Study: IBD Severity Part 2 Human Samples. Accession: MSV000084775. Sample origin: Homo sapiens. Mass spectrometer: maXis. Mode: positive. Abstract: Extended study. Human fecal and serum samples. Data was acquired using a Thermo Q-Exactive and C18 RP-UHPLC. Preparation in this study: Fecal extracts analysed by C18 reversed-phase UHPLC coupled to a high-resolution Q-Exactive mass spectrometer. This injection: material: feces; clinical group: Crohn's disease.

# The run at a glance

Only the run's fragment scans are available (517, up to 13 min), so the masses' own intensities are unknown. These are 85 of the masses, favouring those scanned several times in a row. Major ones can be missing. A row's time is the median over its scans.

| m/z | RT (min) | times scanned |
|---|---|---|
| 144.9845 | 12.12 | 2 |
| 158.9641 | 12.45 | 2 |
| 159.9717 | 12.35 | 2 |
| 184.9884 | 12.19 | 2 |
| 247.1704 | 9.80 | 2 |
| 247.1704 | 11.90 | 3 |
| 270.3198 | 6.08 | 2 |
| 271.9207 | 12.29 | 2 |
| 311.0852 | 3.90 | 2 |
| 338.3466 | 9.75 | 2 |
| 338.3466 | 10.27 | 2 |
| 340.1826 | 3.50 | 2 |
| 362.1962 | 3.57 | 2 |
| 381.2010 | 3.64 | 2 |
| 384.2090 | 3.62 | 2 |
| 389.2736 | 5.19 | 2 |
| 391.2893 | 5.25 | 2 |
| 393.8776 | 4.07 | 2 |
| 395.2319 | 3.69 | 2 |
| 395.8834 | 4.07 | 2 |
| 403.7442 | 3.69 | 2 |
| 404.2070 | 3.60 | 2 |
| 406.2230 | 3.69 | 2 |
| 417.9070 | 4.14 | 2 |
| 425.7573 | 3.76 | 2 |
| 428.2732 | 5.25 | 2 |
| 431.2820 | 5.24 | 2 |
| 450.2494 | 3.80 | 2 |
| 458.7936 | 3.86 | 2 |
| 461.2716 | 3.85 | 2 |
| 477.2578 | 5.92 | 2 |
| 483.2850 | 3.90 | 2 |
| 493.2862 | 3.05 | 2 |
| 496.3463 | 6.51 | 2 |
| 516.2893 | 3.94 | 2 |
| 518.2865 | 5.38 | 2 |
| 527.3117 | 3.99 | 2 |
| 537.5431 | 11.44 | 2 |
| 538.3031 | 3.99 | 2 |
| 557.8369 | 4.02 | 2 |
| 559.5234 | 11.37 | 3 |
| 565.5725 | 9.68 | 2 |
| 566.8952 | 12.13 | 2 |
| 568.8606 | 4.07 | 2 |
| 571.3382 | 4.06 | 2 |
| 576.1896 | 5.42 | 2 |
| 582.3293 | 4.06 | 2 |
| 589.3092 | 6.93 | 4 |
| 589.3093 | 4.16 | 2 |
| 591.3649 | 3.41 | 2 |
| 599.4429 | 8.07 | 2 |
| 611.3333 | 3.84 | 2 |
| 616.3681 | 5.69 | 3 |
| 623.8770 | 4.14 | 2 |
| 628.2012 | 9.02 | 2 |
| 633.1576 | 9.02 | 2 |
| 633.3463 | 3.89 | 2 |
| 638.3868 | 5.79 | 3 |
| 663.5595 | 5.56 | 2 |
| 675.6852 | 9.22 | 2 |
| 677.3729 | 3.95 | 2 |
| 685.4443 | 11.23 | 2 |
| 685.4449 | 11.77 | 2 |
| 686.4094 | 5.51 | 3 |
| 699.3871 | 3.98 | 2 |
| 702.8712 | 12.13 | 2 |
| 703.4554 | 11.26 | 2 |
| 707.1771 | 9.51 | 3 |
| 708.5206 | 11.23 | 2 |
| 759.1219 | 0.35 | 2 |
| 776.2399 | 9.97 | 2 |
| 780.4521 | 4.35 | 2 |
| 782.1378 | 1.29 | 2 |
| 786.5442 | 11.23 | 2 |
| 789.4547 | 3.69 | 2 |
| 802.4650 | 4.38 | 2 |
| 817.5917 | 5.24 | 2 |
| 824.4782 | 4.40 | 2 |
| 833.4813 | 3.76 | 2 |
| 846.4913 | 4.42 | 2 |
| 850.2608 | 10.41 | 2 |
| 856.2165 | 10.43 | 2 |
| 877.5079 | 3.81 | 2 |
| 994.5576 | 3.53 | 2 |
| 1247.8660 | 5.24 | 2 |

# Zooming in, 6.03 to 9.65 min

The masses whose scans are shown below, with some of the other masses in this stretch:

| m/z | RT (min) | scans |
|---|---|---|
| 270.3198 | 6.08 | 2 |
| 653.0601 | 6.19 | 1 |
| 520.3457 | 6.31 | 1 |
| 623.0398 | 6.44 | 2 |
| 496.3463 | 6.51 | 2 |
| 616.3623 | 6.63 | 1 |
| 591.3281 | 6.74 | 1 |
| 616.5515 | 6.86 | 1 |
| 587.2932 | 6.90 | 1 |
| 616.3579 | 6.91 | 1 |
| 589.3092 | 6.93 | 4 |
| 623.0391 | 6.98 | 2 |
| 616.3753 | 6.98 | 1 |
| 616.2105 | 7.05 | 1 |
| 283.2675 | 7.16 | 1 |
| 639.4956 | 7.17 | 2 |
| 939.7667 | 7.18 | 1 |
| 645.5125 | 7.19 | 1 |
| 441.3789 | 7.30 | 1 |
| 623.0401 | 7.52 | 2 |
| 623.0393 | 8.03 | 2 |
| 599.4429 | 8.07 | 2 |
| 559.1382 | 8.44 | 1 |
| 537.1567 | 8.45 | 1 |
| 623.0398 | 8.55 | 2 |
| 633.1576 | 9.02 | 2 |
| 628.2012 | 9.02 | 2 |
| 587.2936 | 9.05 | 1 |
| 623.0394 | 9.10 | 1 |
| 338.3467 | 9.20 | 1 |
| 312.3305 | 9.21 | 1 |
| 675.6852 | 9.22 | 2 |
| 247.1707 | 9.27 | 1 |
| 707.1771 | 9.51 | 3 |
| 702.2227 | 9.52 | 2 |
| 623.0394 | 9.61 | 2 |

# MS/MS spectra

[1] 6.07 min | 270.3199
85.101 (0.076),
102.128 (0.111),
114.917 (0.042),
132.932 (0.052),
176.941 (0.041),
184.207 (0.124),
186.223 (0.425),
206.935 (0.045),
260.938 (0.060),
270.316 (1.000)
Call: Best ion formula, uncertain: C18H40N+. Confidence 0.80.
Fragment ions:
  85.101: C6H13+ loss of C12H27N
  102.128: C6H16N+ loss of C12H24
  184.207: C12H26N+ loss of C6H14
  186.223: C12H28N+ loss of C6H12
  270.316: precursor

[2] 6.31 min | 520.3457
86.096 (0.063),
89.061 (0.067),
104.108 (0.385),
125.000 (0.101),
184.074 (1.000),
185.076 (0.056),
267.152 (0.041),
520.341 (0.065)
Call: A weak lead: LPC 18:2, C26H50NO7P, [M+H]+. This scan alone may not settle the call. Confidence 0.64.
Fragment ions:
  86.096: C5H12N+
  125.000: C2H6O4P+
  520.341: precursor

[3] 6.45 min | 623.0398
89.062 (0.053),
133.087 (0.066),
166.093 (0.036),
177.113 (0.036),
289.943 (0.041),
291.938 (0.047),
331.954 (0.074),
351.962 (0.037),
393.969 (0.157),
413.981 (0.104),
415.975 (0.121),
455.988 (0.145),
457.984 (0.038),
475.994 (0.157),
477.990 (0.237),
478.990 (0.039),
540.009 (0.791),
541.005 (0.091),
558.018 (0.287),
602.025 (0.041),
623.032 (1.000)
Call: Likely inorganic or metal-containing ion. This scan alone may not settle the call. Confidence 0.77.

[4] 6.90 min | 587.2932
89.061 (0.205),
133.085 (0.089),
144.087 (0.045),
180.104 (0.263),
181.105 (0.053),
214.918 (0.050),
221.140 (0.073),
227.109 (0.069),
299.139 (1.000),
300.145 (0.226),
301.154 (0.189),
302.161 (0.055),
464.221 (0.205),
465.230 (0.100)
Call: C33H39N4O6+; most likely C33H38N4O6 as [M+H]+. No structure assigned. Confidence 0.87. Likely class: Tetrapyrroles and derivatives. This scan alone may not settle the call.

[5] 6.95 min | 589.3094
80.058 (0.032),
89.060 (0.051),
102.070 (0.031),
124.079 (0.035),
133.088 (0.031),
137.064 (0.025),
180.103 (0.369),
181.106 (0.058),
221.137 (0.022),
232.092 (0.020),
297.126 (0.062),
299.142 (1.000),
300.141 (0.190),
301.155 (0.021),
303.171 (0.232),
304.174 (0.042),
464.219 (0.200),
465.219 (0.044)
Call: Tentatively C=CC1=C(C)C(Cc2[nH]c(Cc3[nH]c(C=C4NC(=O)C(C)=C4CC)c(C)c3CCC(=O)O)c(CCC(=O)O)c2C)NC1=O or a related isomer (C33H40N4O6, [M+H]+). Confidence 0.51. Likely class: Tetrapyrroles and derivatives.
Fragment ions:
  180.103: C10H14NO2+
  297.126: C22H17O+
  299.142: C22H19O+
  300.141: C14H22NO6+
  465.219: C30H29N2O3+

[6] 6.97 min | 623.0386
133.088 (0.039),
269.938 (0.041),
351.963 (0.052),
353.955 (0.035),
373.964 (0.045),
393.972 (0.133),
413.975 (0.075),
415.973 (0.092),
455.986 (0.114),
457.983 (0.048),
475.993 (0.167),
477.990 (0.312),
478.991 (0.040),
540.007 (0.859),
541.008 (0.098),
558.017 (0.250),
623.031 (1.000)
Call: Likely inorganic or metal-containing ion. This scan alone may not settle the call. Confidence 0.78.

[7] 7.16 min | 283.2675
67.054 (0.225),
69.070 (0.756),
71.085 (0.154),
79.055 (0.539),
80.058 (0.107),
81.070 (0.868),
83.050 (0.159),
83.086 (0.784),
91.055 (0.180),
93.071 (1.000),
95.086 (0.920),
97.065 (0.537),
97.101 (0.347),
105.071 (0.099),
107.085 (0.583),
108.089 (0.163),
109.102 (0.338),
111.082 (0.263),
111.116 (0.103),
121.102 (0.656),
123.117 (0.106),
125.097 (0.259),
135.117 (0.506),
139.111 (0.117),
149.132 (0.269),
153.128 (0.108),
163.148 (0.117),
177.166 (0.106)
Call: A weak lead: FA 18:1, C18H34O2, [M+H]+. This scan alone may not settle the call. Confidence 0.68.
Fragment ions:
  67.054: C5H7+
  69.070: C5H9+
  71.085: C5H11+
  79.055: C6H7+
  81.070: C6H9+
  83.050: C5H7O+
  83.086: C6H11+
  91.055: C7H7+
  93.071: C7H9+
  95.086: C7H11+ loss of C11H24O2
  97.065: C6H9O+ loss of C12H26O
  97.101: C7H13+ loss of C11H22O2
  107.085: C8H11+
  109.102: C8H13+ loss of C10H22O2
  111.116: C8H15+ loss of C10H20O2
  121.102: C9H13+
  123.117: C9H15+ loss of C9H20O2
  125.097: C8H13O+ loss of C10H22O
  135.117: C10H15+
  139.111: C9H15O+ loss of C9H20O
  149.132: C11H17+
  153.128: C10H17O+ loss of C8H18O

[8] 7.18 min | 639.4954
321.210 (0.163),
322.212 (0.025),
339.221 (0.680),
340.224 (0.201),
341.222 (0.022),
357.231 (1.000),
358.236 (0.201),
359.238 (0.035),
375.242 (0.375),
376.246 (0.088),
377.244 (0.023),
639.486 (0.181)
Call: Best ion formula, uncertain: C36H67N2O7+. This spectrum alone may not be enough to confirm it.

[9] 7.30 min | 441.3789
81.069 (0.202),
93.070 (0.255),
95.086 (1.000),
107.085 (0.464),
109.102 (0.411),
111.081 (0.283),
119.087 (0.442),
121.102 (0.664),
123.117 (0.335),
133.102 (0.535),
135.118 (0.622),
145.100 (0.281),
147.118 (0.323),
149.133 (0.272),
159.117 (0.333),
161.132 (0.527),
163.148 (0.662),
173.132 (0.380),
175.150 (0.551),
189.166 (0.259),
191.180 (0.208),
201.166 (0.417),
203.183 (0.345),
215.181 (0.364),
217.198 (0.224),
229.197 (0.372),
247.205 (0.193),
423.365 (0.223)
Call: Composition C30H49O2+; not identified further. This scan alone may not settle the call. Confidence 0.91.
Fragment ions:
  81.069: C6H9+
  93.070: C7H9+
  95.086: C7H11+
  107.085: C8H11+
  109.102: C8H13+
  111.081: C7H11O+
  121.102: C9H13+
  123.117: C9H15+
  135.118: C10H15+
  145.100: C11H13+
  147.118: C11H15+
  149.133: C11H17+
  159.117: C12H15+
  161.132: C12H17+
  163.148: C12H19+
  173.132: C13H17+
  191.180: C14H23+
  247.205: C17H27O+ loss of C13H22O

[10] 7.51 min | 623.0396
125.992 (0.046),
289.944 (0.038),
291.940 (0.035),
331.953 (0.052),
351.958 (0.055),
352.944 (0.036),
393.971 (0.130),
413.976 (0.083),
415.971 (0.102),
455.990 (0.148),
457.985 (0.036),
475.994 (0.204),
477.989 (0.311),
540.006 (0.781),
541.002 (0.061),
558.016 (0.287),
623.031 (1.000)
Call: Likely inorganic or metal-containing ion. This scan alone may not settle the call. Confidence 0.77.

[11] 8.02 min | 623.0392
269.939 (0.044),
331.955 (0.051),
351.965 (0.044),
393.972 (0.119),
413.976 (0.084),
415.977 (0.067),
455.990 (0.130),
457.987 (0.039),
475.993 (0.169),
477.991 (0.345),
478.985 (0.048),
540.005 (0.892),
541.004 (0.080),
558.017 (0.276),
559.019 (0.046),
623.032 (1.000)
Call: Likely inorganic or metal-containing ion. This scan alone may not settle the call. Confidence 0.75.

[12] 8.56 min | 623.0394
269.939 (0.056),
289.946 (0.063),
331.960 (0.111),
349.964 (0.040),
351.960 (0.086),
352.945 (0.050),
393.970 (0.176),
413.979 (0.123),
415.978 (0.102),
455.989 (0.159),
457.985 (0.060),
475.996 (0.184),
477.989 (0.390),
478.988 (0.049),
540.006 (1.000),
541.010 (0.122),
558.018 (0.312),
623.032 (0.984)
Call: Likely inorganic or metal-containing ion. This scan alone may not settle the call. Confidence 0.75.

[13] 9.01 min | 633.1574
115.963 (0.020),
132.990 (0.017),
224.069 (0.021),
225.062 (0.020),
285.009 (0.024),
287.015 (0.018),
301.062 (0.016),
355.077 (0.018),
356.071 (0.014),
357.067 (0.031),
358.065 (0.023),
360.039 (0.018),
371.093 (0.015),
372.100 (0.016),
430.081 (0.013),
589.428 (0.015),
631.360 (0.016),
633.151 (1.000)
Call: Likely siloxane background ion. This scan alone may not settle the call. Confidence 0.91.

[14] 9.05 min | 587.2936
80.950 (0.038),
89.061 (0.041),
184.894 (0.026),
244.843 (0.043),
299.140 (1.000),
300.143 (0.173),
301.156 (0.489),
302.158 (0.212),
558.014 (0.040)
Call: C33H39N4O6+; most likely C33H38N4O6 as [M+H]+. No structure assigned. Confidence 0.73. Likely class: Tetrapyrroles and derivatives.
Chance of each structure for C33H38N4O6 [M+H]+:
  0.42 C=CC1=C(C)C(=O)NC1=Cc1[nH]c(Cc2[nH]c(CC3=NC(=O)C(CC)=C3C)c(C)c2CCC(=O)O)c(CCC(=O)O)c1C
  0.58 none of these

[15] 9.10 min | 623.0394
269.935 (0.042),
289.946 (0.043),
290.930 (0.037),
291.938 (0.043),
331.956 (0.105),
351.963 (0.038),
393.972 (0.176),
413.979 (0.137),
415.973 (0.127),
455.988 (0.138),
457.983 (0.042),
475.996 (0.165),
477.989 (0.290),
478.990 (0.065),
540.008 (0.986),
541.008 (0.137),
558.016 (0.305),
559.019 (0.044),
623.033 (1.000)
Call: Likely inorganic or metal-containing ion. This scan alone may not settle the call. Confidence 0.76.

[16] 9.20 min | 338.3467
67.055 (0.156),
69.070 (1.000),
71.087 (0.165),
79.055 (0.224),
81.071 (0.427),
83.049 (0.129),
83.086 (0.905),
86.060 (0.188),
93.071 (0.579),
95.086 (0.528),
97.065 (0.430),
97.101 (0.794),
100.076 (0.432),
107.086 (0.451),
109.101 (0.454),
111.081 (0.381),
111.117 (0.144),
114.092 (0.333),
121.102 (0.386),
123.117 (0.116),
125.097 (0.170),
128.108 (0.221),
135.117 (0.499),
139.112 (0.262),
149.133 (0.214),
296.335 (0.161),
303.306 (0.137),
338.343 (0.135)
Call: C22H44NO+; most likely C22H43NO as [M+H]+. No structure assigned. This scan alone may not settle the call. Confidence 0.77.
Fragment ions:
  67.055: C5H7+
  69.070: C5H9+
  71.087: C5H11+
  79.055: C6H7+
  81.071: C6H9+
  83.049: C5H7O+
  83.086: C6H11+
  86.060: C4H8NO+
  93.071: C7H9+
  95.086: C7H11+
  97.065: C6H9O+
  97.101: C7H13+
  100.076: C5H10NO+
  107.086: C8H11+
  109.101: C8H13+
  111.081: C7H11O+
  111.117: C8H15+
  114.092: C6H12NO+
  121.102: C9H13+
  123.117: C9H15+
  125.097: C8H13O+
  128.108: C7H14NO+
  135.117: C10H15+
  139.112: C9H15O+ loss of C13H29N
  149.133: C11H17+
  303.306: C22H39+ loss of H2O + NH3
  338.343: precursor

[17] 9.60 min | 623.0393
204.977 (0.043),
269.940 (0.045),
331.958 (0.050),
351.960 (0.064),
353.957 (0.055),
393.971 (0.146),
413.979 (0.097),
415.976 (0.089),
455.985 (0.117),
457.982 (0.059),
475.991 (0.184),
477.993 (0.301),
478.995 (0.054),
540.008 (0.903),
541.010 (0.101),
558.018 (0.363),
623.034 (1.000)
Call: Likely inorganic or metal-containing ion. This scan alone may not settle the call. Confidence 0.76.

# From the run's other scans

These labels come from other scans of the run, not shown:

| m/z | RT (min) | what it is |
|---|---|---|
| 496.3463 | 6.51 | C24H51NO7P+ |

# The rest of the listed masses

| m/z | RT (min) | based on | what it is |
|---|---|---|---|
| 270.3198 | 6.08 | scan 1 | tentatively C18H40N+ |
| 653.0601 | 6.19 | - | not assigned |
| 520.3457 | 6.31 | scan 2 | tentatively LPC 18:2, C26H50NO7P [M+H]+ |
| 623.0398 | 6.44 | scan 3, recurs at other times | probably an inorganic or metal-containing ion (perhaps background, or a peak's tail) |
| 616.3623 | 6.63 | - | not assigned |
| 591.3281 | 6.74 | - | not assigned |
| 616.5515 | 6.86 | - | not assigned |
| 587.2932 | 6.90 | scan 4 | probably C33H38N4O6 [M+H]+ |
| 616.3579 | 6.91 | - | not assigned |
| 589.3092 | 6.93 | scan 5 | tentatively C=CC1=C(C)C(Cc2[nH]c(Cc3[nH]c(C=C4NC(=O)C(C)=C4CC)c(C)c3CCC(=O)O)c(CCC(=O)O)c2C)NC1=O or an isomer, C33H40N4O6 [M+H]+ |
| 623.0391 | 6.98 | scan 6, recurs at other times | probably an inorganic or metal-containing ion (perhaps background, or a peak's tail) |
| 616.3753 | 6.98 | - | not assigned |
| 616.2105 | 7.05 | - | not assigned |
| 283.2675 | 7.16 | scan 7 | tentatively FA 18:1, C18H34O2 [M+H]+ |
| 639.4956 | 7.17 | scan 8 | tentatively C36H67N2O7+ |
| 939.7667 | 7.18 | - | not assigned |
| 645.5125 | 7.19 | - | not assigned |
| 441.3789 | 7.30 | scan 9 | probably C30H49O2+ |
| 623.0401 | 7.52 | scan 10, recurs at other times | probably an inorganic or metal-containing ion (perhaps background, or a peak's tail) |
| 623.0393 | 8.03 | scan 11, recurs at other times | probably an inorganic or metal-containing ion (perhaps background, or a peak's tail) |
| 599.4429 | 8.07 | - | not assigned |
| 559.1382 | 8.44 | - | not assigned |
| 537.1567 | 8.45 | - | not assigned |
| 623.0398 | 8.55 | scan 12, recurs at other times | probably an inorganic or metal-containing ion (perhaps background, or a peak's tail) |
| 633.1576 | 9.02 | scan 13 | probably a siloxane background ion |
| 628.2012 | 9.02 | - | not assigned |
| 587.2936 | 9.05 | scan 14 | probably C33H38N4O6 [M+H]+ |
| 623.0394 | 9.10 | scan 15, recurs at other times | probably an inorganic or metal-containing ion (perhaps background, or a peak's tail) |
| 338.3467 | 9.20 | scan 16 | probably C22H43NO [M+H]+ |
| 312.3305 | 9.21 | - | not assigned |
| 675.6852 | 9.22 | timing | probably [2M+H]+ of the molecule that gives 338.3467 (C22H43NO) |
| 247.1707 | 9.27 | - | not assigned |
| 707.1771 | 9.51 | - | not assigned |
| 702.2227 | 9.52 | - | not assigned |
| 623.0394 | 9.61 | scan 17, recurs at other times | probably an inorganic or metal-containing ion (perhaps background, or a peak's tail) |

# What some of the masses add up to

- At 9.20 min, 2 masses probably come from one molecule, C22H43NO: 338.3467 [M+H]+ and 675.6852 [2M+H]+.